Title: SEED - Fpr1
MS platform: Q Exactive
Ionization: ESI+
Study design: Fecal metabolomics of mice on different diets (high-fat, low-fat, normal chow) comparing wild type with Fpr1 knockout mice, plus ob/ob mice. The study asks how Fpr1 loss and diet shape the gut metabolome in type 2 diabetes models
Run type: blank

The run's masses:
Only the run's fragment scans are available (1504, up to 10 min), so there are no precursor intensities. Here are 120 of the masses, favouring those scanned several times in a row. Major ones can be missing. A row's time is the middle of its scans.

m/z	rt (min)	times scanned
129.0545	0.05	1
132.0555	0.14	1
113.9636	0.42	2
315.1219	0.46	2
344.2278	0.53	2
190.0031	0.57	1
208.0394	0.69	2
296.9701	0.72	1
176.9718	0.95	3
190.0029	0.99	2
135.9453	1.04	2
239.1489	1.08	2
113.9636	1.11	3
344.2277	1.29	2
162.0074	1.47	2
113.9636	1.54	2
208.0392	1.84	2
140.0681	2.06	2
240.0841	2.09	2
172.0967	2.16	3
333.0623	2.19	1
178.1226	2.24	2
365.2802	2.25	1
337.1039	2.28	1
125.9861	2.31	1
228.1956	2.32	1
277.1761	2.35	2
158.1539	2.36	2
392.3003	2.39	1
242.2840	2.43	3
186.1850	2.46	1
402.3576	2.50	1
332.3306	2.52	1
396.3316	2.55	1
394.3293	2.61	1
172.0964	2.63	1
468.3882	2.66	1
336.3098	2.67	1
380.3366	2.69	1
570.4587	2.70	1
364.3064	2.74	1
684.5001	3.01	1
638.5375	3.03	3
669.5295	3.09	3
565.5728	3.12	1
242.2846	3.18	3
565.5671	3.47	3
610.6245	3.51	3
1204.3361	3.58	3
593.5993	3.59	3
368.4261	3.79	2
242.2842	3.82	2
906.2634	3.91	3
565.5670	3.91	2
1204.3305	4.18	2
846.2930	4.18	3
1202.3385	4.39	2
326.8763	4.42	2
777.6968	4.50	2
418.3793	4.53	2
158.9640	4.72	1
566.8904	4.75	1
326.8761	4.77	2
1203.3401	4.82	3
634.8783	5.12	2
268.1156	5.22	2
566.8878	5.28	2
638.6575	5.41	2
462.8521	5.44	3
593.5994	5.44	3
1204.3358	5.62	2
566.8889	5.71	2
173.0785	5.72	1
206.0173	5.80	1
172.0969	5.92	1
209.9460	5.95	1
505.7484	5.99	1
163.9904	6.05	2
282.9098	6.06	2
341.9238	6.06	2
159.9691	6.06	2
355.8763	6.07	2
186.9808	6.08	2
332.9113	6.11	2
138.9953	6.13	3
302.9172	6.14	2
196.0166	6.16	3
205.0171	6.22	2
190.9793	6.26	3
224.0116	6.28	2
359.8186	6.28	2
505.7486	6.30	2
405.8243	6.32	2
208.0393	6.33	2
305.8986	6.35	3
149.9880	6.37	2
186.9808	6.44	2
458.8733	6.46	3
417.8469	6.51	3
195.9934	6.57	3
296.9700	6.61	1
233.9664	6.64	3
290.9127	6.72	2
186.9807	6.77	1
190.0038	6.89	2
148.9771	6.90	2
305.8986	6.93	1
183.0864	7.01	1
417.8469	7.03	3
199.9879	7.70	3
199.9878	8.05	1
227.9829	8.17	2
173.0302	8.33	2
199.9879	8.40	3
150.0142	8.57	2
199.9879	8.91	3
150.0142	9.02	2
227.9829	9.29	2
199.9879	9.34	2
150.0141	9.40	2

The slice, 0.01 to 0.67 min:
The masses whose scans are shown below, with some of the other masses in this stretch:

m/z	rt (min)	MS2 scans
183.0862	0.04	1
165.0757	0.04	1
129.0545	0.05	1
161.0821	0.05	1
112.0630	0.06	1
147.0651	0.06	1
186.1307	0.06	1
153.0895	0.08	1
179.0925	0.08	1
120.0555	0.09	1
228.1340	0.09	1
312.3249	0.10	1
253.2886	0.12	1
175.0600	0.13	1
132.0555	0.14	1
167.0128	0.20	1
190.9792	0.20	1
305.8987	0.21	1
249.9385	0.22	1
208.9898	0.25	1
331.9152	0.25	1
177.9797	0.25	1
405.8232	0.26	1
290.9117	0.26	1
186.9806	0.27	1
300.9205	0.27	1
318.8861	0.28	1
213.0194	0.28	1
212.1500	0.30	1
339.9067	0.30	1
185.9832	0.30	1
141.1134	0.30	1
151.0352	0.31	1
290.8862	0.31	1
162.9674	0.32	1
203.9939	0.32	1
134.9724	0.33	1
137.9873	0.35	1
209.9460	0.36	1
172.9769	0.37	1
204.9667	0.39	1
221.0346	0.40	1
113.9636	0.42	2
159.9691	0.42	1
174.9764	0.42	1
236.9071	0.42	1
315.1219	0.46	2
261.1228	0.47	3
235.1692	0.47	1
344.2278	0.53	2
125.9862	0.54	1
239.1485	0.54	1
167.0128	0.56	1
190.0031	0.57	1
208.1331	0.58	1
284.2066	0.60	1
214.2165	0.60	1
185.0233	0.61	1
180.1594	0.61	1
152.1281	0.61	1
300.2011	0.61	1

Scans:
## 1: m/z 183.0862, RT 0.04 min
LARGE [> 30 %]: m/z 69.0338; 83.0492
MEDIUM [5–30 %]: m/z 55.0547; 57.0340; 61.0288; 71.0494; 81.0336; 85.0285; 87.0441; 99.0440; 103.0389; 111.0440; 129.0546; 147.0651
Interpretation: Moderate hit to Mannitol, C(O)(C(O)CO)C(O)C(O)CO; C6H14O6 as [M+H]+. The formula is firmer than the structure. Belongs to Organic oxygen compounds > Organooxygen compounds.

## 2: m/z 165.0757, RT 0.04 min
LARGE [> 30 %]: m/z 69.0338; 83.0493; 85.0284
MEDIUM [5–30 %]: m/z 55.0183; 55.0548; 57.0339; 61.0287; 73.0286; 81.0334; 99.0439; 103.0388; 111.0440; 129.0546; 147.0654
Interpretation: Comes out with scan 1, and together they fit one molecule, C6H14O6, as [M+H]+ there and [M+H-H2O]+ here. So this ion is probably C6H13O5+.

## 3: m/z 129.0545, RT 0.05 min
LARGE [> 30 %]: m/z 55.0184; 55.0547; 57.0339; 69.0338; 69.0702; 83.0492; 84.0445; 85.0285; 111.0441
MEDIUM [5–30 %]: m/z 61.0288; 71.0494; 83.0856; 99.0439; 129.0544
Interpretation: Ion formula C6H9O3+; adduct and structure open. Possibly formed in the source. (p = 1.00)

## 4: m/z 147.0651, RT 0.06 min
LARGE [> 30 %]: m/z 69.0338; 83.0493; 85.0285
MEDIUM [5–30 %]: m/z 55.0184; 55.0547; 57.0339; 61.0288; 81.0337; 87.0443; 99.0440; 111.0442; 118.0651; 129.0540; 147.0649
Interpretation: Elutes with scan 1, and together they fit one molecule, C6H14O6, as [M+H]+ there and [M+H-2H2O]+ here. The ion is then C6H11O4+.
Possible structures (probability): 0.21 Arabino-2-deoxyhexose, OCC1OC(O)CC(O)C1O as [M+H-H2O]+ | 0.19 Isosorbide, OC1COC2C(O)COC12 as [M+H]+ | 0.13 2-[(1R)-1,2-dihydroxyethyl]oxolane-3,4-diol, OCC(O)C1OCC(O)C1O as [M+H-H2O]+ | 0.10 1,5-anhydro-glucitol, OCC1OCC(O)C(O)C1O as [M+H-H2O]+ | 0.03 2-deoxyglucose, O=CCC(O)C(O)C(O)CO as [M+H-H2O]+ | 0.34 not listed

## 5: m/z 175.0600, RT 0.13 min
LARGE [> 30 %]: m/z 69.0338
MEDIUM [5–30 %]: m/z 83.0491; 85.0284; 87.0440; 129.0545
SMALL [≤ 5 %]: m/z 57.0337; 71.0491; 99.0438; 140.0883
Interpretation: Assigned product ions: 87.0440 C4H7O2+, 85.0284 C4H5O2+, 69.0338 C4H5O+. Ion formula C7H11O5+; adduct and structure open. (p = 0.95)

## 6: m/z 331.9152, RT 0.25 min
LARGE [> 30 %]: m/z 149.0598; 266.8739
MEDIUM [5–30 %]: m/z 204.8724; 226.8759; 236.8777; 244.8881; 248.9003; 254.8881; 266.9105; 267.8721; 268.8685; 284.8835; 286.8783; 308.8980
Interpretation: Likely inorganic or metal-containing ion. (p = 0.80)

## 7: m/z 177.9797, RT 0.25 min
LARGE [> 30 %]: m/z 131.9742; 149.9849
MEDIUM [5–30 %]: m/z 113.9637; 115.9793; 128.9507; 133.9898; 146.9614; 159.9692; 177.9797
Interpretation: Likely inorganic or metal-containing ion. (p = 0.80)

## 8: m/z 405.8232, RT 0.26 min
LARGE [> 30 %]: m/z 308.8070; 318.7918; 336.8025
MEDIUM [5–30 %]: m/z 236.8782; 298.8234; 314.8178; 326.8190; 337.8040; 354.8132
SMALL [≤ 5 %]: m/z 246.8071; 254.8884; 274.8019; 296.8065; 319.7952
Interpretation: Likely inorganic or metal-containing ion. (p = 0.80)

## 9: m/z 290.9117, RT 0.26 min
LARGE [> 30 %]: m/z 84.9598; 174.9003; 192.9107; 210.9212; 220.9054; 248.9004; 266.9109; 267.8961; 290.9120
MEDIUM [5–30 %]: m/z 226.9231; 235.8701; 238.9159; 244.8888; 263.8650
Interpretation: Likely inorganic or metal-containing ion. (p = 0.80)

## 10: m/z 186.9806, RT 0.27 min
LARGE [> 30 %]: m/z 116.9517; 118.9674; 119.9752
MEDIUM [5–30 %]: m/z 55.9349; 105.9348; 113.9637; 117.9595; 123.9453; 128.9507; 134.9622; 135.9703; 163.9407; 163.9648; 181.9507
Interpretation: Likely inorganic or metal-containing ion. (p = 0.80)

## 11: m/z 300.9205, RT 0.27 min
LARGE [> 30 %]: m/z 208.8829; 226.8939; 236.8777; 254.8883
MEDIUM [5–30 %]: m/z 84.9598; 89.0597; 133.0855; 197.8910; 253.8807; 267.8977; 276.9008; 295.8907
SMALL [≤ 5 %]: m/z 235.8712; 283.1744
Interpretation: Likely inorganic or metal-containing ion. (p = 0.80)

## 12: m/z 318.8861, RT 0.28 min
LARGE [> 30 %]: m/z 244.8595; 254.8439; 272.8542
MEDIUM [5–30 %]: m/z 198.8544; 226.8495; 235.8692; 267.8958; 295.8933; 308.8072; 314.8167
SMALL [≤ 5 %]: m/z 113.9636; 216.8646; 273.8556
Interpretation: Likely inorganic or metal-containing ion. (p = 0.80)

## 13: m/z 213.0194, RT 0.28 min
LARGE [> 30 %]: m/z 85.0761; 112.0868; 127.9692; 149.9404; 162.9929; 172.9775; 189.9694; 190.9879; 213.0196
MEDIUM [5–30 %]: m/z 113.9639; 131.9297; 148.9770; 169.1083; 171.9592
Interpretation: No confident formula. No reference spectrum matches.

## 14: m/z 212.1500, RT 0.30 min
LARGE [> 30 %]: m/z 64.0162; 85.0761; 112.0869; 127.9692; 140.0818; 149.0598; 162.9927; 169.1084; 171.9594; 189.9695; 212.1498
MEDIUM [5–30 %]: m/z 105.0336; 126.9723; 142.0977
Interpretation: No confident formula. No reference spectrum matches.

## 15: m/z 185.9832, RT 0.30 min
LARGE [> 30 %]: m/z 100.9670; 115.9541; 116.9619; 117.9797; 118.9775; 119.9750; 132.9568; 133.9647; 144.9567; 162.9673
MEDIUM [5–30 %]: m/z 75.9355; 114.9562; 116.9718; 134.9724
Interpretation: Likely inorganic or metal-containing ion. (p = 0.80)

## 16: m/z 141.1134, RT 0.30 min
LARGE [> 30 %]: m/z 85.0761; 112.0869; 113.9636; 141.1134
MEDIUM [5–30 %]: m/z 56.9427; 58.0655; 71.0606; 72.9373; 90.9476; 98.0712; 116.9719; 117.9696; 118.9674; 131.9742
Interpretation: Assigned ions: 112.0869 C5H10N3+, 98.0712 C4H8N3+, 85.0761 C4H9N2+. [M+H]+ of C6H12N4; a weak lead is 1,3,5,7-tetrazatricyclo[5.1.1.13,5]decane, C1N2CN1CN1CN(C1)C2 or something close to it. (p = 0.51)

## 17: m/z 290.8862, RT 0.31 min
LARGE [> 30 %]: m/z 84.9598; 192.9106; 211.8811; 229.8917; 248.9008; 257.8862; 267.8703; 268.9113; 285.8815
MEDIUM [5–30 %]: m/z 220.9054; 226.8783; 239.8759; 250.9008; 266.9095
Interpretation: Likely inorganic or metal-containing ion. (p = 0.80)

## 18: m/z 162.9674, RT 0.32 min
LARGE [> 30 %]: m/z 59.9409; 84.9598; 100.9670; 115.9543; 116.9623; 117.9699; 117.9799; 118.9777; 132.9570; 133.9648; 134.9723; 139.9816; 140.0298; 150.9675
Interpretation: Likely inorganic or metal-containing ion. (p = 0.80)

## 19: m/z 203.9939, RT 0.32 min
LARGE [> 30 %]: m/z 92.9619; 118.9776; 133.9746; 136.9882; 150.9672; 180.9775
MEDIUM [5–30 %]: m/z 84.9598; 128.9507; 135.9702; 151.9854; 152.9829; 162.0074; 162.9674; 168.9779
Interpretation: Likely inorganic or metal-containing ion. (p = 0.80)

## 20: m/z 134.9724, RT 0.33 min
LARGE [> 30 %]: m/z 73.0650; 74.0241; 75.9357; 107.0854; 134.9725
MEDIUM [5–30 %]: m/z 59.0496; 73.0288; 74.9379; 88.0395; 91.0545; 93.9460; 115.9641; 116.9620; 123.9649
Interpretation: Likely inorganic or metal-containing ion. (p = 0.80)

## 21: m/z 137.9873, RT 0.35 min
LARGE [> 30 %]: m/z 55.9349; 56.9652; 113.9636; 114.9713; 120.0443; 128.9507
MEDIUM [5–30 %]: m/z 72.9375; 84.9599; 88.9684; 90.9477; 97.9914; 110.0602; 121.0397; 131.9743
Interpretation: Likely inorganic or metal-containing ion. (p = 0.80)

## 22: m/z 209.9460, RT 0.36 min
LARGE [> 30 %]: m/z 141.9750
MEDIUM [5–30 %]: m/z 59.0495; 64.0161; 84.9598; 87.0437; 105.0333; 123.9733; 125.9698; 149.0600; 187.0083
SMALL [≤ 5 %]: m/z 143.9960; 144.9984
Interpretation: No confident formula. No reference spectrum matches.

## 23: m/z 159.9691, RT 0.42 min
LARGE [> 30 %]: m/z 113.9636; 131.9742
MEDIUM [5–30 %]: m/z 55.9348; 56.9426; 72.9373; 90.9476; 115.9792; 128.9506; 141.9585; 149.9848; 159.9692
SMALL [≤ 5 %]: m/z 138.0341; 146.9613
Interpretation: Likely inorganic or metal-containing ion. (p = 0.80)

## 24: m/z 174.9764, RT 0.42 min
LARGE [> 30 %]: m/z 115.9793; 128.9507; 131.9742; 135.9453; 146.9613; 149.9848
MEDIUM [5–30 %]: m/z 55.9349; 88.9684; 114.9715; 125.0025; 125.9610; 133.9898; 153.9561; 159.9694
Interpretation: Likely inorganic or metal-containing ion. (p = 0.80)

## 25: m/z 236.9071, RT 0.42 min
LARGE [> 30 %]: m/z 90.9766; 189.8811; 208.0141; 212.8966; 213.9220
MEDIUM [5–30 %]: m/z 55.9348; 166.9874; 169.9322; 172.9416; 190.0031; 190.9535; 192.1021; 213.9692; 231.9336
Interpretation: Likely inorganic or metal-containing ion. A better scan would help confirm this. (p = 0.77)

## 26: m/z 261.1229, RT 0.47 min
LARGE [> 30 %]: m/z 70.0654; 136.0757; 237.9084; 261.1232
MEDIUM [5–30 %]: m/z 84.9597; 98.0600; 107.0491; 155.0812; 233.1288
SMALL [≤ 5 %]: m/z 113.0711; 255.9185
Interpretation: cyclo(tyrosyl-prolyl), C14H16N2O3, [M+H]+, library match (level 2). SMILES O=C1NC(Cc2ccc(O)cc2)C(=O)N2CCCC12. (Organic acids and derivatives > Carboxylic acids and derivatives)

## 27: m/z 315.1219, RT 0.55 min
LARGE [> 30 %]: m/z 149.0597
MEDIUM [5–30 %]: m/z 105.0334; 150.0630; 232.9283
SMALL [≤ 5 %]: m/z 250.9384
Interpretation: Best ion formula, uncertain: C18H19O5+. This ion alone may not settle the call. (p = 0.55)

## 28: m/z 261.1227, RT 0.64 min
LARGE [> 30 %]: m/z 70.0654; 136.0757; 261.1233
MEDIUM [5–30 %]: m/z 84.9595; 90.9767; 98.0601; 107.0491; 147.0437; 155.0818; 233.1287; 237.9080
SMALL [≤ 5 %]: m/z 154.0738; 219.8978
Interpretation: Marker ions: 136.0757 tyrosine immonium, 107.0491 hydroxybenzyl, 70.0654 pyrrolinium (proline/pyrrolidine immonium). cyclo(tyrosyl-prolyl), C14H16N2O3, [M+H]+, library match (level 2). SMILES O=C1NC(Cc2ccc(O)cc2)C(=O)N2CCCC12. (Organic acids and derivatives / Carboxylic acids and derivatives)

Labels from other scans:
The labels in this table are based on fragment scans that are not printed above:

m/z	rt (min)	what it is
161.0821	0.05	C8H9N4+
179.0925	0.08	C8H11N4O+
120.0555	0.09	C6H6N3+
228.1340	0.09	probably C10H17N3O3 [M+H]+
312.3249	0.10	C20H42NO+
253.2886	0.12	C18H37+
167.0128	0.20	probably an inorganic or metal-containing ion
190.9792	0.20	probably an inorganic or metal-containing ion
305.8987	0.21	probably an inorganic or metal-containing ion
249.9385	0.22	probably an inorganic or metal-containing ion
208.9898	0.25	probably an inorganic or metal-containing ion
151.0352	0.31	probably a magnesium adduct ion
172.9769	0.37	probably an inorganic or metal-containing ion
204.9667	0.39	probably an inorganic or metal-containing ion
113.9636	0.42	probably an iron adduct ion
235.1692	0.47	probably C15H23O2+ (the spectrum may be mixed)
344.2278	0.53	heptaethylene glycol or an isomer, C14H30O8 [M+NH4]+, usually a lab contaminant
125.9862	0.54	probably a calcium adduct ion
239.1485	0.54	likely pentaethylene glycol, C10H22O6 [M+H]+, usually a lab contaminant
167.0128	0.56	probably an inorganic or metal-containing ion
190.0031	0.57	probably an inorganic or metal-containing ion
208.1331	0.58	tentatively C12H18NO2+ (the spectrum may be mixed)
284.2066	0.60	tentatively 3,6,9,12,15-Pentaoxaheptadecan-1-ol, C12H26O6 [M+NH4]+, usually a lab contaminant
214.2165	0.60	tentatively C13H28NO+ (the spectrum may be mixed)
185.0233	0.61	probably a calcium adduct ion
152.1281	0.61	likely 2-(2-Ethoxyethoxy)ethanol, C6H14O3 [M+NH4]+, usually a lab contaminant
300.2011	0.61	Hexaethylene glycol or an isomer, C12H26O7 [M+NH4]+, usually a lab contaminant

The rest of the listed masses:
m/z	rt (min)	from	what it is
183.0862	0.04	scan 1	tentatively Mannitol or an isomer, C6H14O6 [M+H]+
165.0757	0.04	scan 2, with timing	probably [M+H-H2O]+ of the molecule that gives 183.0862 (tentatively Mannitol or an isomer)
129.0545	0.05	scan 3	C6H9O3+
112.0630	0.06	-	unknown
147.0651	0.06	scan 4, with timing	probably [M+H-2H2O]+ of the molecule that gives 183.0862 (tentatively Mannitol or an isomer)
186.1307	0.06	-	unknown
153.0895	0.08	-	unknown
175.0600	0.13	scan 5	C7H11O5+
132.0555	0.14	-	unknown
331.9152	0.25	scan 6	probably an inorganic or metal-containing ion
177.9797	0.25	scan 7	probably an inorganic or metal-containing ion
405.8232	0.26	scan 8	probably an inorganic or metal-containing ion
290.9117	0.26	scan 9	probably an inorganic or metal-containing ion
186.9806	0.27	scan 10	probably an inorganic or metal-containing ion
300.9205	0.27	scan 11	probably an inorganic or metal-containing ion
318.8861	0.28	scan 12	probably an inorganic or metal-containing ion
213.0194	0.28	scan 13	unknown
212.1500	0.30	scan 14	unknown
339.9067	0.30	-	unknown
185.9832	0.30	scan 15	probably an inorganic or metal-containing ion
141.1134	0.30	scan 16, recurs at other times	tentatively 1,3,5,7-tetrazatricyclo[5.1.1.13,5]decane or an isomer, C6H12N4 [M+H]+, usually a lab contaminant (perhaps background, or a peak's tail)
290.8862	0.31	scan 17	probably an inorganic or metal-containing ion
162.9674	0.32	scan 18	probably an inorganic or metal-containing ion
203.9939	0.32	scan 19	probably an inorganic or metal-containing ion
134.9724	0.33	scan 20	probably an inorganic or metal-containing ion
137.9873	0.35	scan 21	probably an inorganic or metal-containing ion
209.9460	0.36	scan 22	unknown
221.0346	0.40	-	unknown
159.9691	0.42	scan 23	probably an inorganic or metal-containing ion
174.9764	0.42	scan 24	probably an inorganic or metal-containing ion
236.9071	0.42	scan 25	probably an inorganic or metal-containing ion
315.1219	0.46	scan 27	tentatively C18H19O5+
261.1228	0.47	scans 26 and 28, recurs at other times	putatively cyclo(tyrosyl-prolyl), C14H16N2O3 [M+H]+ (perhaps background, or a peak's tail)
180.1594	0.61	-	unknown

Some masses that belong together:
- At 0.04 min, 3 masses probably come from one molecule, tentatively Mannitol or an isomer (C6H14O6): 183.0862 [M+H]+, 165.0757 [M+H-H2O]+ and 147.0651 [M+H-2H2O]+.